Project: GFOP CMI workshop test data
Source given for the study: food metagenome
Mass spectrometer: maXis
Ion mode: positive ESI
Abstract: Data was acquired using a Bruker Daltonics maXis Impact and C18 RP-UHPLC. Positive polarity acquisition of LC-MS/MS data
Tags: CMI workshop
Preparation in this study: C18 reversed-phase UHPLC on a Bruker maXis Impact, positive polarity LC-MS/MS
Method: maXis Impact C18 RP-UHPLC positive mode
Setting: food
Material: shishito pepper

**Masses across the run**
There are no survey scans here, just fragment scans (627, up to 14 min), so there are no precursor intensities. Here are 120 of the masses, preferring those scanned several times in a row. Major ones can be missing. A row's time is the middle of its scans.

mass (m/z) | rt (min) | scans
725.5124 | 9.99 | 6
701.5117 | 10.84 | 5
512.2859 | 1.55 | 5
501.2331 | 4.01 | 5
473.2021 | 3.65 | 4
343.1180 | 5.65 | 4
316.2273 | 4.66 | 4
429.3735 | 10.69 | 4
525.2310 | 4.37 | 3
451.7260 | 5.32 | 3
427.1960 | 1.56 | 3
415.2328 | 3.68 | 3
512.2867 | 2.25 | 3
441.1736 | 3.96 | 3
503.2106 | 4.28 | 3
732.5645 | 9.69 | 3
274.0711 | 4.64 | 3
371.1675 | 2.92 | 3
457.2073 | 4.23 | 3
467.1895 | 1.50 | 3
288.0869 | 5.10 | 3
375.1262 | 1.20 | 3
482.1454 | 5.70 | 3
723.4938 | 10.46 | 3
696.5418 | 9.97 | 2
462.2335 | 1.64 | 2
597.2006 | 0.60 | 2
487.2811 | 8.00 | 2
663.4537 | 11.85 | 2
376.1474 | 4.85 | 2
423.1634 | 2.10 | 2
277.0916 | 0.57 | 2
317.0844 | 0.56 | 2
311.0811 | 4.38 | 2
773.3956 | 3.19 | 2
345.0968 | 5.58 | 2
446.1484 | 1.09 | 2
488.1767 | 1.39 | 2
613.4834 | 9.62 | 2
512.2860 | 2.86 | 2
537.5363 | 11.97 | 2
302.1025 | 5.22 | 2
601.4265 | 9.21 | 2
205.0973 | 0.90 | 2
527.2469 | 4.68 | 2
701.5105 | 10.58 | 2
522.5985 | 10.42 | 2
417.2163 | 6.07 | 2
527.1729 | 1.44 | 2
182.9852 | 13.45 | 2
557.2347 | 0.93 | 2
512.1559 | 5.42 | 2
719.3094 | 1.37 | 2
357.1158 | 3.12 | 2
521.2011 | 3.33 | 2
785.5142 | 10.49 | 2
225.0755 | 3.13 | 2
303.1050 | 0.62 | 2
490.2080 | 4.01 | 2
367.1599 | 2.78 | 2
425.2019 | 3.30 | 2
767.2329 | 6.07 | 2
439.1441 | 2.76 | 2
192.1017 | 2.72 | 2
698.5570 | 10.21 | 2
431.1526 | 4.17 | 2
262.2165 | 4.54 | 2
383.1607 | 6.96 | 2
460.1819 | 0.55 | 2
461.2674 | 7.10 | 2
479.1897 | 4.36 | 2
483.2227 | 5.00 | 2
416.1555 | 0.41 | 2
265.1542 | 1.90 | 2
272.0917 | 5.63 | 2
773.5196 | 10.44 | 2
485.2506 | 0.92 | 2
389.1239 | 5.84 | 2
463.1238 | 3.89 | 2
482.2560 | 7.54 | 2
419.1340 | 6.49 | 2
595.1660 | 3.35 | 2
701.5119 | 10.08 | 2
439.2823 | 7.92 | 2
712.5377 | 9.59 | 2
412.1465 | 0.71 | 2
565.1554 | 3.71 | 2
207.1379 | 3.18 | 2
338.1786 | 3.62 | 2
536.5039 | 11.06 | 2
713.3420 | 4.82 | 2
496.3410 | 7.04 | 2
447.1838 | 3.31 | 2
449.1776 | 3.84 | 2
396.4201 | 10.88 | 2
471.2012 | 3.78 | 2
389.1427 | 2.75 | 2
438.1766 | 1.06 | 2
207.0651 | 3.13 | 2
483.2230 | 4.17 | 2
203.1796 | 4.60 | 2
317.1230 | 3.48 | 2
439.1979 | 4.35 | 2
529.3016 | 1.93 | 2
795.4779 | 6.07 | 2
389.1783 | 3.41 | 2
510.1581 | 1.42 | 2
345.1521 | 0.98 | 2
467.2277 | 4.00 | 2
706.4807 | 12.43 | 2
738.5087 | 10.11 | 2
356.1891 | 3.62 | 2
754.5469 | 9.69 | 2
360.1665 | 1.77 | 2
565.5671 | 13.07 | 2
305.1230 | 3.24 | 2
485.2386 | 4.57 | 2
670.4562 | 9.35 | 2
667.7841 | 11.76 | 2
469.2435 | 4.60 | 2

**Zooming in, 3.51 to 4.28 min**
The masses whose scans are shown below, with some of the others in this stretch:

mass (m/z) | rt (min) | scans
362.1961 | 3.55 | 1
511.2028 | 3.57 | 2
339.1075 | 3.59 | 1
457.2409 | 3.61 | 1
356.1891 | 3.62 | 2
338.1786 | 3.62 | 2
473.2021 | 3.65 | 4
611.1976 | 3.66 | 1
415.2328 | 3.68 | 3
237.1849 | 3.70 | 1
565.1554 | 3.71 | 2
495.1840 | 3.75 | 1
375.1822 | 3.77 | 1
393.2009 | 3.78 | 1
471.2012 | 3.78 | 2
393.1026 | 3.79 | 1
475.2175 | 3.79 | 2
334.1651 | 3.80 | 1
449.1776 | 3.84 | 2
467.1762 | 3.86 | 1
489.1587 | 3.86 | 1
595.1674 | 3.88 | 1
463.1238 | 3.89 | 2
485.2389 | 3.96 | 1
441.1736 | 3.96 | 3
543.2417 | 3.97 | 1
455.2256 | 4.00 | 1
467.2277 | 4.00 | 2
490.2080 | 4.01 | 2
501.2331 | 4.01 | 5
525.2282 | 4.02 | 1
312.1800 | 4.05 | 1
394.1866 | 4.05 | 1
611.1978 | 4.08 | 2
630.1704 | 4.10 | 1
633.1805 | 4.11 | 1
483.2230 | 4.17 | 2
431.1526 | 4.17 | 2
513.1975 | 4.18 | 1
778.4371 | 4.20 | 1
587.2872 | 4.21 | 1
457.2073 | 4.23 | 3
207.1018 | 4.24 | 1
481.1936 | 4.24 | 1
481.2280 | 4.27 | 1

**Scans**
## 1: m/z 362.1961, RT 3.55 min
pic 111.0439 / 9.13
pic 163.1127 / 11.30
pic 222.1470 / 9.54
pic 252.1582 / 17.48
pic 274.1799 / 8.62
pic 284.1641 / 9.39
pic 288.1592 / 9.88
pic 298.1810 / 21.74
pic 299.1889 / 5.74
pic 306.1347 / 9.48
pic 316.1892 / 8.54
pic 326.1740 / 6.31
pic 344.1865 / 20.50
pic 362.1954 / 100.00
Likely formula C20H27NO5 ([M+H]+, ion C20H28NO5+).
Peak assignments: 362.1954 = C20H28NO5+ (precursor) | 344.1865 = C20H26NO4+ (H2O lost) | 326.1740 = C20H24NO3+ (2 H2O lost) | 306.1347 = C16H20NO5+ (C4H8 lost) | 299.1889 = C19H25NO2+• | 298.1810 = C19H24NO2+ (CH2O2 + H2O lost) | 288.1592 = C17H22NO3+ (C3H6O2 lost) | 284.1641 = C18H22NO2+ (C2H6O3 lost) | 274.1799 = C17H24NO2+ (C3H4O3 lost) | 163.1127 = C11H15O+ | 111.0439 = C6H7O2+

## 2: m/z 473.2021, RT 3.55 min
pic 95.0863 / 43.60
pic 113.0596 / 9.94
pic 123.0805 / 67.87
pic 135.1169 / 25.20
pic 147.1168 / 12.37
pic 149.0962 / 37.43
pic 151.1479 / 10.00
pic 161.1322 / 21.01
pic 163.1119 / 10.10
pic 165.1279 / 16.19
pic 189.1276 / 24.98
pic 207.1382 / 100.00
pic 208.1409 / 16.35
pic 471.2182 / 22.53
Likely formula C22H32O11 ([M+H]+, ion C22H33O11+).
Peak assignments: 207.1382 = C13H19O2+ | 189.1276 = C13H17O+ | 165.1279 = C11H17O+ | 163.1119 = C11H15O+ | 161.1322 = C12H17+ | 151.1479 = C11H19+ | 149.0962 = C10H13O+ | 147.1168 = C11H15+ | 135.1169 = C10H15+ | 123.0805 = C8H11O+ | 113.0596 = C6H9O2+ | 95.0863 = C7H11+

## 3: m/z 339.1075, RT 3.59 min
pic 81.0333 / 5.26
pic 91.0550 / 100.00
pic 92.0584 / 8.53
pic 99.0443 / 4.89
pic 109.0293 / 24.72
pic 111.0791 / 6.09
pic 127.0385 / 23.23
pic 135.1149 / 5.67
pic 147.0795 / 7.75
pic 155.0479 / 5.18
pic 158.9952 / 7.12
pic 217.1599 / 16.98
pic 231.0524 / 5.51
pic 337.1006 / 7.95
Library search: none. No confident formula. Small ions: 91.0550 C7H7+, 81.0333 C5H5O+. Commonly read as 91.0550 (benzyl or tropylium), though other structures fit.

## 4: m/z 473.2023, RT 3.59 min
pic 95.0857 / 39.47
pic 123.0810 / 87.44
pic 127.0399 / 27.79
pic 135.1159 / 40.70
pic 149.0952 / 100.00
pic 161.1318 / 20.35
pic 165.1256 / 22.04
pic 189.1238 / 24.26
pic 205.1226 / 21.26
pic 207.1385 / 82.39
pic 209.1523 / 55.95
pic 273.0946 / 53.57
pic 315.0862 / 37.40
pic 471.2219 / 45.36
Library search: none. No confident formula. Neutral losses: C12H20O10 to 149.0952. Small ions: 123.0810 C8H11O+, 95.0857 C7H11+.

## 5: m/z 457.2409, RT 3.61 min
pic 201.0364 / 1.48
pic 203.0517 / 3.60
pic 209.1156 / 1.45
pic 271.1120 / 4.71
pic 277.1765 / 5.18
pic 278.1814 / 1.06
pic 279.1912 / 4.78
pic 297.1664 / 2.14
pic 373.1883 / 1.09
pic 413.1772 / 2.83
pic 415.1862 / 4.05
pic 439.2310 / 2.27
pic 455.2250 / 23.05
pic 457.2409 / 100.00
Likely formula C21H38O9 ([M+Na]+, ion C21H38NaO9+).

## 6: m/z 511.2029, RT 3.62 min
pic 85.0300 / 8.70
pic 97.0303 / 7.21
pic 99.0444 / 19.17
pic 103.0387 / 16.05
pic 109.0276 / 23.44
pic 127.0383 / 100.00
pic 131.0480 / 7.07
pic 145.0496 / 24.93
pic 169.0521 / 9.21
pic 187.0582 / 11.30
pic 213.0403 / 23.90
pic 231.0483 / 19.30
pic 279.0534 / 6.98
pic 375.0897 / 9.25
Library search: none. No confident formula. Small ions: 103.0387 C4H7O3+, 99.0444 C5H7O2+.

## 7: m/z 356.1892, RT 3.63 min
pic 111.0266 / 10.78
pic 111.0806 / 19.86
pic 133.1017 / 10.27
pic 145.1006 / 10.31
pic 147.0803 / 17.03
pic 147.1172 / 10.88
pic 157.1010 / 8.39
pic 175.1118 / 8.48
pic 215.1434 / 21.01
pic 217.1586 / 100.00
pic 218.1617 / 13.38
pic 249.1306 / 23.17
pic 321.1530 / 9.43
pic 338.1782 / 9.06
The ion is C18H30NO4S+.
Peak assignments: 338.1782 = C18H28NO3S+ (H2O lost) | 321.1530 = C18H25O3S+ (H2O + NH3 lost) | 249.1306 = C15H21OS+ | 217.1586 = C15H21O+ | 215.1434 = C15H19O+ | 175.1118 = C12H15O+ | 157.1010 = C12H13+ | 147.1172 = C11H15+ | 147.0803 = C10H11O+ | 145.1006 = C11H13+ | 133.1017 = C10H13+ | 111.0806 = C7H11O+ | 111.0266 = C6H7S+

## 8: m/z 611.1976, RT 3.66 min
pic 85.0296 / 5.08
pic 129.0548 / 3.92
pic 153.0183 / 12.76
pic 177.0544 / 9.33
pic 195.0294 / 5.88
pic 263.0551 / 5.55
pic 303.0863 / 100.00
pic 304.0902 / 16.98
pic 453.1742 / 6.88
Tentatively Hesperidin, COc1ccc(C2CC(=O)c3c(O)cc(OC4OC(COC5OC(C)C(O)C(O)C5O)C(O)C(O)C4O)cc3O2)cc1O or a related isomer (C28H34O15, [M+H]+).
Peak assignments: 453.1742 = C22H29O10+ | 303.0863 = C16H15O6+ | 263.0551 = C13H11O6+ | 195.0294 = C9H7O5+ | 177.0544 = C10H9O3+ | 153.0183 = C7H5O4+

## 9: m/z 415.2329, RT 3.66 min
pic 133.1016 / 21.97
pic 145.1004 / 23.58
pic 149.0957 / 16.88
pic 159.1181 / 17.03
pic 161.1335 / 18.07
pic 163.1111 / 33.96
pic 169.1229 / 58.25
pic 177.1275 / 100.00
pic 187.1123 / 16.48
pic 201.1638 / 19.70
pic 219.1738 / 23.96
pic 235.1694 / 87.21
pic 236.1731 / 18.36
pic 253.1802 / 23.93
Likely formula C21H34O8 ([M+H]+, ion C21H35O8+).
Peak assignments: 253.1802 = C15H25O3+ | 235.1694 = C15H23O2+ | 219.1738 = C15H23O+ | 201.1638 = C15H21+ | 187.1123 = C13H15O+ | 177.1275 = C12H17O+ | 169.1229 = C10H17O2+ | 163.1111 = C11H15O+ | 161.1335 = C12H17+ | 149.0957 = C10H13O+ | 145.1004 = C11H13+ | 133.1016 = C10H13+

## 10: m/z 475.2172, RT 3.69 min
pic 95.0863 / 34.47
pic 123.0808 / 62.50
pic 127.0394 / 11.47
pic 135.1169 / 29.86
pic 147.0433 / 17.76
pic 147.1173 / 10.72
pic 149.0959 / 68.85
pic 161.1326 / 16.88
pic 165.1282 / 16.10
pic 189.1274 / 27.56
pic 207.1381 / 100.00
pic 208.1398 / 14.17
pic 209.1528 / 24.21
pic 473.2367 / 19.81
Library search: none. No confident formula. Small ions: 165.1282 C11H17O+, 161.1326 C12H17+, 147.1173 C11H15+, 135.1169 C10H15+, 127.0394 C6H7O3+, 123.0808 C8H11O+, 95.0863 C7H11+.

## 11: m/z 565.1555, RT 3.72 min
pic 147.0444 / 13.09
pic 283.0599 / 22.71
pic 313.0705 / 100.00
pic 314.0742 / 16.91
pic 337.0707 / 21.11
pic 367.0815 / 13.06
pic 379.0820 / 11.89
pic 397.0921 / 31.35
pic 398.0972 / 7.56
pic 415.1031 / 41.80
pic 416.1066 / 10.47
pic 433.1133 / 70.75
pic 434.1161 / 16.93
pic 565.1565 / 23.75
Likely formula C26H28O14 ([M+H]+, ion C26H29O14+).
Possible structures for C26H28O14 [M+H]+ (probability): Isovitexin 2''-O-arabinoside, O=c1cc(-c2ccc(O)cc2)oc2cc(O)c(C3OC(CO)C(O)C(O)C3OC3OCC(O)C(O)C3O)c(O)c12: 0.10 | O=c1cc(-c2ccc(O)cc2)oc2c(C3OC(CO)C(O)C(O)C3OC3OCC(O)C(O)C3O)c(O)cc(O)c12: 0.06 | O=c1cc(-c2ccc(O)cc2)oc2c(C3OC(CO)C(O)C(O)C3OC3OC(CO)C(O)C3O)c(O)cc(O)c12: 0.04 | other: 0.80
Peak assignments: 565.1565 = C26H29O14+ (precursor) | 433.1133 = C21H21O10+ | 415.1031 = C21H19O9+ | 397.0921 = C21H17O8+ | 367.0815 = C20H15O7+ | 337.0707 = C19H13O6+ | 313.0705 = C17H13O6+ | 283.0599 = C16H11O5+ | 147.0444 = C9H7O2+

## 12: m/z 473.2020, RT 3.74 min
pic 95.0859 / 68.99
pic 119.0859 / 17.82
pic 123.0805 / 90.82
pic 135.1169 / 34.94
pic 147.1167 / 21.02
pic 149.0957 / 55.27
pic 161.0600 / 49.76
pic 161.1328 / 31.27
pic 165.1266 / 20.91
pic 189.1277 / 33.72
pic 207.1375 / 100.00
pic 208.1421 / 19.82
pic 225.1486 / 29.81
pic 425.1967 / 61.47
Likely formula C22H32O11 ([M+H]+, ion C22H33O11+).
Peak assignments: 225.1486 = C13H21O3+ | 207.1375 = C13H19O2+ | 189.1277 = C13H17O+ | 165.1266 = C11H17O+ | 161.1328 = C12H17+ | 161.0600 = C10H9O2+ | 149.0957 = C10H13O+ | 147.1167 = C11H15+ | 135.1169 = C10H15+ | 123.0805 = C8H11O+ | 119.0859 = C9H11+ | 95.0859 = C7H11+

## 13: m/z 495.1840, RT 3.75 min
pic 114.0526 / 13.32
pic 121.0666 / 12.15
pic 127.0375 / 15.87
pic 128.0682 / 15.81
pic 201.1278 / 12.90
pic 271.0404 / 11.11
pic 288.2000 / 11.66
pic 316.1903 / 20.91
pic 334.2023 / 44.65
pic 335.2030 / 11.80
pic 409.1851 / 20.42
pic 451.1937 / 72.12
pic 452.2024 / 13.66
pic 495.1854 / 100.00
The ion is C22H32NaO11+. This ion alone may not settle the call.

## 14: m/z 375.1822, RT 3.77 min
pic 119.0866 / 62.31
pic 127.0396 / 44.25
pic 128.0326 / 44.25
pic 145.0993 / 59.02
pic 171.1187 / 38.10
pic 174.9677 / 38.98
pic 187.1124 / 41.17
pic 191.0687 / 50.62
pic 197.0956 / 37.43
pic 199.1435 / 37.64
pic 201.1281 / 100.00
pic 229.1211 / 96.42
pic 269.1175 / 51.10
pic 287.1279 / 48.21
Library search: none. No confident formula. Small ions: 127.0396 C6H7O3+.

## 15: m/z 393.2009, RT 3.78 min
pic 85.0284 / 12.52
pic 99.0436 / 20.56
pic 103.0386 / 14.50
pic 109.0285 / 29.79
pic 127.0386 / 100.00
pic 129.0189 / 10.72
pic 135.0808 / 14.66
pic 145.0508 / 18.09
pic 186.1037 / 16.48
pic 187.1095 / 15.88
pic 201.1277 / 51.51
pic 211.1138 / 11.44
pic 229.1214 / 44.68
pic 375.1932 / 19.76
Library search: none. No confident formula. Small ions: 145.0508 C7H5N4+, 135.0808 C9H11O+, 129.0189 C5H5O4+, 109.0285 C6H5O2+, 103.0386 C4H7O3+, 85.0284 C4H5O2+.

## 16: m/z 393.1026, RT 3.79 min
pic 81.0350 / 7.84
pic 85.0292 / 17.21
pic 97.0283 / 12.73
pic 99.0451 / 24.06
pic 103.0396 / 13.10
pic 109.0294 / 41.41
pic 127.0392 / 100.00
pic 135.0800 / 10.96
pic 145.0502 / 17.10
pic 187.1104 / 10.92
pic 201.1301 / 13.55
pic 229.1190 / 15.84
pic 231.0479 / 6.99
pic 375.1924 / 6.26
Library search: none. No confident formula. Small ions: 127.0392 C6H7O3+, 103.0396 C4H7O3+, 97.0283 C5H5O2+, 85.0292 C4H5O2+.

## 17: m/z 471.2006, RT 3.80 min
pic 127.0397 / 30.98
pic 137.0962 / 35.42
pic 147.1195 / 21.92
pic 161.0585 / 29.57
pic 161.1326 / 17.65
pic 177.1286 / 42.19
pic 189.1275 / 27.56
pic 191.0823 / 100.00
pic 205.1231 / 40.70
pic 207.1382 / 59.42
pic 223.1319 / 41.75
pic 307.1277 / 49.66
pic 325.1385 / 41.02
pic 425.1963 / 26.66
The ion is C26H31O8+. A better scan would help confirm this.

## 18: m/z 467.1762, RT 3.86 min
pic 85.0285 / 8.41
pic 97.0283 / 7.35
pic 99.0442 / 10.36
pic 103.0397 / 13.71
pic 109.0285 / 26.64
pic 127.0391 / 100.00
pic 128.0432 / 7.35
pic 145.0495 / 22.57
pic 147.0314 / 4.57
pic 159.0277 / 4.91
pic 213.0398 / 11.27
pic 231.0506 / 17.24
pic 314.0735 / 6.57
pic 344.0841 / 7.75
Likely formula C19H30O13 ([M+H]+, ion C19H31O13+).
Peak assignments: 231.0506 = C9H11O7+ | 213.0398 = C9H9O6+ | 145.0495 = C6H9O4+ | 127.0391 = C6H7O3+ | 109.0285 = C6H5O2+ | 103.0397 = C4H7O3+ | 99.0442 = C5H7O2+ | 97.0283 = C5H5O2+ | 85.0285 = C4H5O2+

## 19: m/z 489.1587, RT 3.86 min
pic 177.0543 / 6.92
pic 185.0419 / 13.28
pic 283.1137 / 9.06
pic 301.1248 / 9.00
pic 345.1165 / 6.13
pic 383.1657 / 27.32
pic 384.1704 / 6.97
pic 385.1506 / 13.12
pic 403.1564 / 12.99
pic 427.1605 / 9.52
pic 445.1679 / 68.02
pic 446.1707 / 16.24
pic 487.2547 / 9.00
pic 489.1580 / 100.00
Appears at about the same time as scan 18, and the two masses fit one molecule, C19H30O13, as [M+H]+ there and [M+Na]+ here. The ion is then C19H30NaO13+.
Peak assignments: 489.1580 = C19H30NaO13+ (precursor) | 445.1679 = C18H30NaO11+ (CO2 lost) | 403.1564 = C16H28NaO10+ (C3H2O3 lost) | 385.1506 = C18H25O9+ | 345.1165 = C13H22NaO9+ | 301.1248 = C12H22NaO7+ | 185.0419 = C6H10NaO5+ | 177.0543 = C10H9O3+

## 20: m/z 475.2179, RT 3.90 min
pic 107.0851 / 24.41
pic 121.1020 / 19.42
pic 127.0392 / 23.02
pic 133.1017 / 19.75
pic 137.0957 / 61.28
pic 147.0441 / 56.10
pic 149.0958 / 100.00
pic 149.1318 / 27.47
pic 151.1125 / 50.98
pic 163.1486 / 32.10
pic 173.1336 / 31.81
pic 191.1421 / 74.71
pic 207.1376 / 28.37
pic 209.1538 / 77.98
Likely formula C22H34O11 ([M+H]+, ion C22H35O11+).
Peak assignments: 209.1538 = C13H21O2+ | 207.1376 = C13H19O2+ | 173.1336 = C13H17+ | 163.1486 = C12H19+ | 151.1125 = C10H15O+ | 149.1318 = C11H17+ | 149.0958 = C10H13O+ | 147.0441 = C9H7O2+ | 137.0957 = C9H13O+ | 133.1017 = C10H13+ | 127.0392 = C6H7O3+ | 121.1020 = C9H13+ | 107.0851 = C8H11+

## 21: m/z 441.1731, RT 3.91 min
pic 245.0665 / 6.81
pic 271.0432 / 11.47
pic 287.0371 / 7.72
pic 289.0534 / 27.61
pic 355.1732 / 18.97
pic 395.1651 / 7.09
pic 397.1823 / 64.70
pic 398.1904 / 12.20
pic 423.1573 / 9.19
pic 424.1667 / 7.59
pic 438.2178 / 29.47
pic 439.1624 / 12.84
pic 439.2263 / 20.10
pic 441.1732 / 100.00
Likely formula C19H30O10 ([M+Na]+, ion C19H30NaO10+). A better scan would help confirm this.
Possible structures for C19H30O10 [M+Na]+ (probability): CC(C)C1=CC(OC2OC(COC(=O)CC(=O)O)C(O)C(O)C2O)C(C)(O)CC1: 0.11 | C=CC(C)(O)CCC=C(C)COC1OC(COC(=O)CC(=O)O)C(O)C(O)C1O (in silico): 0.07 | other: 0.82
Peak assignments: 441.1732 = C19H30NaO10+ (precursor) | 397.1823 = C18H30NaO8+ (CO2 lost) | 355.1732 = C16H28NaO7+ (C3H2O3 lost) | 289.0534 = C9H14NaO9+ | 287.0371 = C9H12NaO9+ | 271.0432 = C9H12NaO8+ | 245.0665 = C10H13O7+

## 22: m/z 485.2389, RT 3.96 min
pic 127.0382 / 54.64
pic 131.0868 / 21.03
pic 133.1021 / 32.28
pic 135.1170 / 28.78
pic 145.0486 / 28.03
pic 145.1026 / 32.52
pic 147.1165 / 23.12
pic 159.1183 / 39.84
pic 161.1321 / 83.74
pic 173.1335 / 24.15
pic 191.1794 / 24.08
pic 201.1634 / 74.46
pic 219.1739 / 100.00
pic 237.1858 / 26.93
Likely formula C24H36O10 ([M+H]+, ion C24H37O10+).
Peak assignments: 237.1858 = C15H25O2+ | 219.1739 = C15H23O+ | 201.1634 = C15H21+ | 191.1794 = C14H23+ | 173.1335 = C13H17+ | 161.1321 = C12H17+ | 147.1165 = C11H15+ | 135.1170 = C10H15+ | 133.1021 = C10H13+ | 127.0382 = C6H7O3+

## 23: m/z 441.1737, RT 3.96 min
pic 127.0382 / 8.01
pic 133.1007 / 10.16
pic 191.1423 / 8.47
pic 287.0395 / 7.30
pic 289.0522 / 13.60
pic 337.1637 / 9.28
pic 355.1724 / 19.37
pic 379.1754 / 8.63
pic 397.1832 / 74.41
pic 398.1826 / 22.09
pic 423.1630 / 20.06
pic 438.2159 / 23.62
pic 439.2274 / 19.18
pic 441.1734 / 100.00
Likely formula C19H30O10 ([M+Na]+, ion C19H30NaO10+).
Possible structures for C19H30O10 [M+Na]+ (probability): CC(C)C1=CC(OC2OC(COC(=O)CC(=O)O)C(O)C(O)C2O)C(C)(O)CC1: 0.12 | C=CC(C)(O)CCC=C(C)COC1OC(COC(=O)CC(=O)O)C(O)C(O)C1O (in silico): 0.08 | other: 0.80
Peak assignments: 441.1734 = C19H30NaO10+ (precursor) | 423.1630 = C19H28NaO9+ (H2O lost) | 397.1832 = C18H30NaO8+ (CO2 lost) | 355.1724 = C16H28NaO7+ (C3H2O3 lost) | 289.0522 = C9H14NaO9+ | 287.0395 = C11H11O9+ | 191.1423 = C13H19O+ | 133.1007 = C10H13+ | 127.0382 = C6H7O3+

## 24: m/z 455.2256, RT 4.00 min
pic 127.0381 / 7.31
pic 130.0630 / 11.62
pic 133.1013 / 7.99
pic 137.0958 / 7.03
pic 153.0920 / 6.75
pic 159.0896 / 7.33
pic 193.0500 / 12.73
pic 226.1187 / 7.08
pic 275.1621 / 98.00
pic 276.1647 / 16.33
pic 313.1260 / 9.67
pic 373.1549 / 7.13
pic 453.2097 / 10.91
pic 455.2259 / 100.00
Ion formula probably C21H36NaO9+.
Peak assignments: 455.2259 = C21H36NaO9+ (precursor) | 313.1260 = C13H22NaO7+ | 275.1621 = C15H24NaO3+ | 193.0500 = C10H9O4+ | 153.0920 = C9H13O2+ | 137.0958 = C9H13O+ | 133.1013 = C10H13+ | 127.0381 = C6H7O3+

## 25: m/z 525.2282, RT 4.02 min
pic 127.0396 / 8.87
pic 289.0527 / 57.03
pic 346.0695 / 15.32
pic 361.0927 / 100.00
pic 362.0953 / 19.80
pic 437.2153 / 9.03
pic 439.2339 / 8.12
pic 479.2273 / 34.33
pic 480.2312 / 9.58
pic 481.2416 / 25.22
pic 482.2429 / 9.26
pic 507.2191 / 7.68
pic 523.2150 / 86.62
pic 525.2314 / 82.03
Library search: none. No confident formula. Small ions: 127.0396 C6H7O3+.

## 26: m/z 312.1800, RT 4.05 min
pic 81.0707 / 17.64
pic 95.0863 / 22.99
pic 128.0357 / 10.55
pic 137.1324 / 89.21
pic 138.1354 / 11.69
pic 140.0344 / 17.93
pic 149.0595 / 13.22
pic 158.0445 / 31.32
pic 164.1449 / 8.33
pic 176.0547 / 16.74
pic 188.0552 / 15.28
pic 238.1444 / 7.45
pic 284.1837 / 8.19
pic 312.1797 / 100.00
Likely formula C16H25NO5 ([M+H]+, ion C16H26NO5+).
Peak assignments: 312.1797 = C16H26NO5+ (precursor) | 238.1444 = C13H20NO3+ (C3H6O2 lost) | 188.0552 = C7H10NO5+ | 176.0547 = C6H10NO5+ | 158.0445 = C6H8NO4+ | 149.0595 = C9H9O2+ | 140.0344 = C6H6NO3+ | 137.1324 = C10H17+ | 95.0863 = C7H11+ | 81.0707 = C6H9+

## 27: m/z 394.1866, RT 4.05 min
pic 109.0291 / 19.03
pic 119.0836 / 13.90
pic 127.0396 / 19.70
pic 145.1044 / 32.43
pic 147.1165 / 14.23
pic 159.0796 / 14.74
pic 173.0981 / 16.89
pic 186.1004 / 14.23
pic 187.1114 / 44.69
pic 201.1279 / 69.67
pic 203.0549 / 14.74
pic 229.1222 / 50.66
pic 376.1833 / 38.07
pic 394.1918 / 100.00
The ion is C20H28NO7+.
Peak assignments: 229.1222 = C15H17O2+ | 203.0549 = C8H11O6+ | 201.1279 = C14H17O+ | 187.1114 = C13H15O+ | 159.0796 = C11H11O+ | 147.1165 = C11H15+ | 127.0396 = C6H7O3+ | 109.0291 = C6H5O2+

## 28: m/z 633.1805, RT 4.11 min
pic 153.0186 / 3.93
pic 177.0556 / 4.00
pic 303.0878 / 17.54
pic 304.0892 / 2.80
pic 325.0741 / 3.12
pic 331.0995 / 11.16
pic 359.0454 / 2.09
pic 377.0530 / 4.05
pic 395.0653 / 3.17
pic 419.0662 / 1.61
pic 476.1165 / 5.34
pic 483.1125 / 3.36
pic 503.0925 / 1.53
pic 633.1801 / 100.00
[M+Na]+ of C28H34O15; probably Neohesperidin, COc1ccc(C2CC(=O)c3c(O)cc(OC4OC(CO)C(O)C(O)C4OC4OC(C)C(O)C(O)C4O)cc3O2)cc1O or a near isomer.
Possible structures for C28H34O15 [M+Na]+ (probability): Neohesperidin, COc1ccc(C2CC(=O)c3c(O)cc(OC4OC(CO)C(O)C(O)C4OC4OC(C)C(O)C(O)C4O)cc3O2)cc1O: 0.10 | Hesperidin, COc1ccc(C2CC(=O)c3c(O)cc(OC4OC(COC5OC(C)C(O)C(O)C5O)C(O)C(O)C4O)cc3O2)cc1O: 0.06 | COc1cc(C2CC(=O)c3c(O)cc(OC4OC(CO)C(O)C(O)C4OC4OC(C)C(O)C(O)C4O)cc3O2)ccc1O: 0.06 | COc1ccc(C=CC(=O)c2c(O)cc(OC3OC(CO)C(O)C(O)C3OC3OC(C)C(O)C(O)C3O)cc2O)cc1O: 0.06 | Clematin, COc1cc(C2CC(=O)c3c(O)cc(OC4OC(COC5OC(C)C(O)C(O)C5O)C(O)C(O)C4O)cc3O2)ccc1O: 0.04 | other: 0.68
Peak assignments: 633.1801 = C28H34NaO15+ (precursor) | 476.1165 = C19H24O14+• | 359.0454 = C10H15O14+ | 331.0995 = C12H20NaO9+ | 325.0741 = C9H18NaO11+ | 303.0878 = C16H15O6+ | 177.0556 = C10H9O3+ | 153.0186 = C7H5O4+

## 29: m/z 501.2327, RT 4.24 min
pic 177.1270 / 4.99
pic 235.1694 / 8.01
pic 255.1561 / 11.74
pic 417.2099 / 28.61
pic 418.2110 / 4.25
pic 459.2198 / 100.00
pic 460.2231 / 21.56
The ion is C24H37O11+. A better scan would help confirm this.

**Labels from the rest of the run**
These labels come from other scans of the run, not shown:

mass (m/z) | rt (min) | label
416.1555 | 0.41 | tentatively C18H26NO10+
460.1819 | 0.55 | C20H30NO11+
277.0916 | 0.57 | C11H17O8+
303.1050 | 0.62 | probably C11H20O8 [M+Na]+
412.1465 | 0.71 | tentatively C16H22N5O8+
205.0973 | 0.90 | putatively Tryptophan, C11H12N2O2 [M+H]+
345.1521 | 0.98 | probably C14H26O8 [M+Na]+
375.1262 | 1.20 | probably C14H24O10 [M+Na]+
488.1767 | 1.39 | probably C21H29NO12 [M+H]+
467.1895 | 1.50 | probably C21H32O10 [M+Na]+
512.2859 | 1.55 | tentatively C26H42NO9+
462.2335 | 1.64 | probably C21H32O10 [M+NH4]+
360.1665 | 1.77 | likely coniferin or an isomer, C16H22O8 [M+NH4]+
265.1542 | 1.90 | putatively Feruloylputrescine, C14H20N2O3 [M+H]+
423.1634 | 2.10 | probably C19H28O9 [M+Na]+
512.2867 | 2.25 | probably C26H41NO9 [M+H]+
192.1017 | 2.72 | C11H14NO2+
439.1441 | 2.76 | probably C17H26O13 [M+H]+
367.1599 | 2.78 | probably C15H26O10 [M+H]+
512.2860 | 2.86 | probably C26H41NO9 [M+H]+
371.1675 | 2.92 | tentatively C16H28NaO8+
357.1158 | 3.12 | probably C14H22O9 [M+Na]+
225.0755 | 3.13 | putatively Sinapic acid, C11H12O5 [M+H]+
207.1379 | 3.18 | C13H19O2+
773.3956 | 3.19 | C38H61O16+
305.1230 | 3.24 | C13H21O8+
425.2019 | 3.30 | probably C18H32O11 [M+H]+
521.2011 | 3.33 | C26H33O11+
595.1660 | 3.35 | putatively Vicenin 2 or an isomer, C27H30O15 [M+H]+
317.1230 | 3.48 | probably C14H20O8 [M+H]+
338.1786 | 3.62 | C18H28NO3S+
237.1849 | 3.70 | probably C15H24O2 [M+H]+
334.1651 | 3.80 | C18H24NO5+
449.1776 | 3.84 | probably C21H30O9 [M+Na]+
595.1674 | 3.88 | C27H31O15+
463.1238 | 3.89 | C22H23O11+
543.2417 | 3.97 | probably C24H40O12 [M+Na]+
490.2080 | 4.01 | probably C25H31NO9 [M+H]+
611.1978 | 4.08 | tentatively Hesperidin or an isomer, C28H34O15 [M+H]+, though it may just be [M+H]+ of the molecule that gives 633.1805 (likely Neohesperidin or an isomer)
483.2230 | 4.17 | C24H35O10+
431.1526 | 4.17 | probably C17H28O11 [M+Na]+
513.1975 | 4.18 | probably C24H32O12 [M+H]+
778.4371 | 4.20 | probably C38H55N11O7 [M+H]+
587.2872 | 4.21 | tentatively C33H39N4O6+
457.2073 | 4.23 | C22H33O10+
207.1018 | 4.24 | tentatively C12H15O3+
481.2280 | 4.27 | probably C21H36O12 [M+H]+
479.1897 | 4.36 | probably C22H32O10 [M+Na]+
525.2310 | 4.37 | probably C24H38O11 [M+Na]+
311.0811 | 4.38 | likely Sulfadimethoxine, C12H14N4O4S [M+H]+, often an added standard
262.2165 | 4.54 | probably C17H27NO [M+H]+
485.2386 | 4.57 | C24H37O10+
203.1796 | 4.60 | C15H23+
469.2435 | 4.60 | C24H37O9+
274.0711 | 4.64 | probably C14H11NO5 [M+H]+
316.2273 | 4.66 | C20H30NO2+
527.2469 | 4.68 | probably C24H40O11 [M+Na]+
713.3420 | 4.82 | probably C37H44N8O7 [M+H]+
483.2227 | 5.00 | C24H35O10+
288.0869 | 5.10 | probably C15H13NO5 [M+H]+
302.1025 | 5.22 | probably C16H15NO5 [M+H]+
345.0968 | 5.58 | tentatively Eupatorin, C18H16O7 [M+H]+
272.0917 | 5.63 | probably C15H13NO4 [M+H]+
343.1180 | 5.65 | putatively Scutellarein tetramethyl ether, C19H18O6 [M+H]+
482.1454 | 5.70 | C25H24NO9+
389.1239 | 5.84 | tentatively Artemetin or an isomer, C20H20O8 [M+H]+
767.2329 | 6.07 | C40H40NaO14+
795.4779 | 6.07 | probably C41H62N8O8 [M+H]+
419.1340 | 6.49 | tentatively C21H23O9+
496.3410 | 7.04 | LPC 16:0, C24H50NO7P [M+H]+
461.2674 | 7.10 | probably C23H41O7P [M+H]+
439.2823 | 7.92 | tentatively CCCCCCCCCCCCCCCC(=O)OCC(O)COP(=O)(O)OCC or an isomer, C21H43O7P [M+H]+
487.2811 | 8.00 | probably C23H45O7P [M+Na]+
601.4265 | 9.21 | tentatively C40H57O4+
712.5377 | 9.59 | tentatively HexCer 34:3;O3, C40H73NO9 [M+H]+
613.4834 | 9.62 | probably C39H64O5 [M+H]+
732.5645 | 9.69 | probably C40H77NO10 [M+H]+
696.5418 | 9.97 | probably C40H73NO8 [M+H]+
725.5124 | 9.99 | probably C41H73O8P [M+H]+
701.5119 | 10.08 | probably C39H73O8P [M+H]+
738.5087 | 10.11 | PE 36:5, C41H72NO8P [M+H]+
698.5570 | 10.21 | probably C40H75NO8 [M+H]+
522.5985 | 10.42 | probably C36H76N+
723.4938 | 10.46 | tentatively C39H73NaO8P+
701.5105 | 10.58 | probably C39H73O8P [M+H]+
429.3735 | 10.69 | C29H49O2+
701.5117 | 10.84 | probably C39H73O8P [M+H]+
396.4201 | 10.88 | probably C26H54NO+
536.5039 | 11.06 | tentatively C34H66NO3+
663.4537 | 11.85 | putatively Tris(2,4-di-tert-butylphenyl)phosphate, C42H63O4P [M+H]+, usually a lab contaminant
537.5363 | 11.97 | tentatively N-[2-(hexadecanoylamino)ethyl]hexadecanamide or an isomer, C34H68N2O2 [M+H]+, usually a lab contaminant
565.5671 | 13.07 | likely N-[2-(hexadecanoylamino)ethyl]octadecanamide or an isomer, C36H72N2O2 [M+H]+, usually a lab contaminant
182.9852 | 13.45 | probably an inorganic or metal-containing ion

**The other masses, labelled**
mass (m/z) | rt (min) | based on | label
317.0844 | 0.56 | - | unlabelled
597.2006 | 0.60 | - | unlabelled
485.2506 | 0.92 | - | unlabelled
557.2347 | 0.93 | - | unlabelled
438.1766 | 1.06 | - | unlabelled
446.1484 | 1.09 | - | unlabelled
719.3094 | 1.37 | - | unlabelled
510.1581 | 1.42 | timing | probably [M+Na]+ of the molecule that gives 488.1767 (C21H29NO12)
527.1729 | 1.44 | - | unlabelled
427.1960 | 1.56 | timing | probably [M+H-H2O]+ of the molecule that gives 462.2335 (C21H32O10)
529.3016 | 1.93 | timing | probably [2M+H]+ of the molecule that gives 265.1542 (putatively Feruloylputrescine)
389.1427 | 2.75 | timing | probably [M+Na]+ of the molecule that gives 367.1599 (C15H26O10)
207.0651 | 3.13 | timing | probably [M+H-H2O]+ of the molecule that gives 225.0755 (putatively Sinapic acid)
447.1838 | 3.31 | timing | probably [M+Na]+ of the molecule that gives 425.2019 (C18H32O11)
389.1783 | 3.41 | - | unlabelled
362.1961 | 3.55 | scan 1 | probably C20H27NO5 [M+H]+
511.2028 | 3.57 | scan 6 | unlabelled
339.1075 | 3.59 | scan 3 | unlabelled
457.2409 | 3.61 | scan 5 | probably C21H38O9 [M+Na]+
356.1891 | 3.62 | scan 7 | C18H30NO4S+
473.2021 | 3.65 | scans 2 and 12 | probably C22H32O11 [M+H]+
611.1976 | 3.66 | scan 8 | tentatively Hesperidin or an isomer, C28H34O15 [M+H]+
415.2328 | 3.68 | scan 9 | probably C21H34O8 [M+H]+
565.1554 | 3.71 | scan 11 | probably C26H28O14 [M+H]+
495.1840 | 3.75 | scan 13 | probably C22H32NaO11+
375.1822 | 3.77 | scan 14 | unlabelled
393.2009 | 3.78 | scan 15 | unlabelled
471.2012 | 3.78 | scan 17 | probably C26H31O8+
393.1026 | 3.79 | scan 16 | unlabelled
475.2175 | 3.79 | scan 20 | probably C22H34O11 [M+H]+
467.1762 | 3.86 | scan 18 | probably C19H30O13 [M+H]+
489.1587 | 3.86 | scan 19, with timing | probably [M+Na]+ of the molecule that gives 467.1762 (C19H30O13)
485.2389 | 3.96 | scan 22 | probably C24H36O10 [M+H]+
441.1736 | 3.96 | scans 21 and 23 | probably C19H30O10 [M+Na]+
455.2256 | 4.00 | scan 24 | tentatively C21H36NaO9+
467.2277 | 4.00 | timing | probably [M+H-H2O]+ of the molecule that gives 485.2389 (C24H36O10)
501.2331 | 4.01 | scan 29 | probably C24H37O11+
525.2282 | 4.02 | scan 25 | unlabelled
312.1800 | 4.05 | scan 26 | probably C16H25NO5 [M+H]+
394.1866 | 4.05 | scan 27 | C20H28NO7+
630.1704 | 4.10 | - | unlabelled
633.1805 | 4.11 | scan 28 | likely Neohesperidin or an isomer, C28H34O15 [M+Na]+
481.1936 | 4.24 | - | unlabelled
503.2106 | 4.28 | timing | probably [M+Na]+ of the molecule that gives 481.2280 (C21H36O12)
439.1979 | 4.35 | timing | probably [M+H-H2O]+ of the molecule that gives 479.1897 (C22H32O10)
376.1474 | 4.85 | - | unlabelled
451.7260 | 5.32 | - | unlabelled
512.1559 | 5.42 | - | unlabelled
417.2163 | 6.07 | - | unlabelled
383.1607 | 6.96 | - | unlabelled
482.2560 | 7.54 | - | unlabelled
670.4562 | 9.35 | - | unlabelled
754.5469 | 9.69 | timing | probably [M+Na]+ of the molecule that gives 732.5645 (C40H77NO10)
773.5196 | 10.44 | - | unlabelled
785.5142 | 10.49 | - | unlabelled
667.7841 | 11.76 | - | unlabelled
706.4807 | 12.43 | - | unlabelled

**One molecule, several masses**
- At 1.39 min, 2 masses probably come from one molecule, C21H29NO12: 488.1767 [M+H]+ and 510.1581 [M+Na]+.
- At 1.64 min, 2 masses probably come from one molecule, C21H32O10: 462.2335 [M+NH4]+ and 427.1960 [M+H-H2O]+.
- At 1.90 min, 2 masses probably come from one molecule, putatively Feruloylputrescine (C14H20N2O3): 265.1542 [M+H]+ and 529.3016 [2M+H]+.
- At 2.78 min, 2 masses probably come from one molecule, C15H26O10: 367.1599 [M+H]+ and 389.1427 [M+Na]+.
- At 3.13 min, 2 masses probably come from one molecule, putatively Sinapic acid (C11H12O5): 225.0755 [M+H]+ and 207.0651 [M+H-H2O]+.
- At 3.30 min, 2 masses probably come from one molecule, C18H32O11: 425.2019 [M+H]+ and 447.1838 [M+Na]+.
- At 3.86 min, 2 masses probably come from one molecule, C19H30O13: 467.1762 [M+H]+ and 489.1587 [M+Na]+.
- At 3.96 min, 2 masses probably come from one molecule, C24H36O10: 485.2389 [M+H]+ and 467.2277 [M+H-H2O]+.
- At 4.27 min, 2 masses probably come from one molecule, C21H36O12: 481.2280 [M+H]+ and 503.2106 [M+Na]+.
- At 4.36 min, 2 masses probably come from one molecule, C22H32O10: 479.1897 [M+Na]+ and 439.1979 [M+H-H2O]+.
- At 9.69 min, 2 masses probably come from one molecule, C40H77NO10: 732.5645 [M+H]+ and 754.5469 [M+Na]+.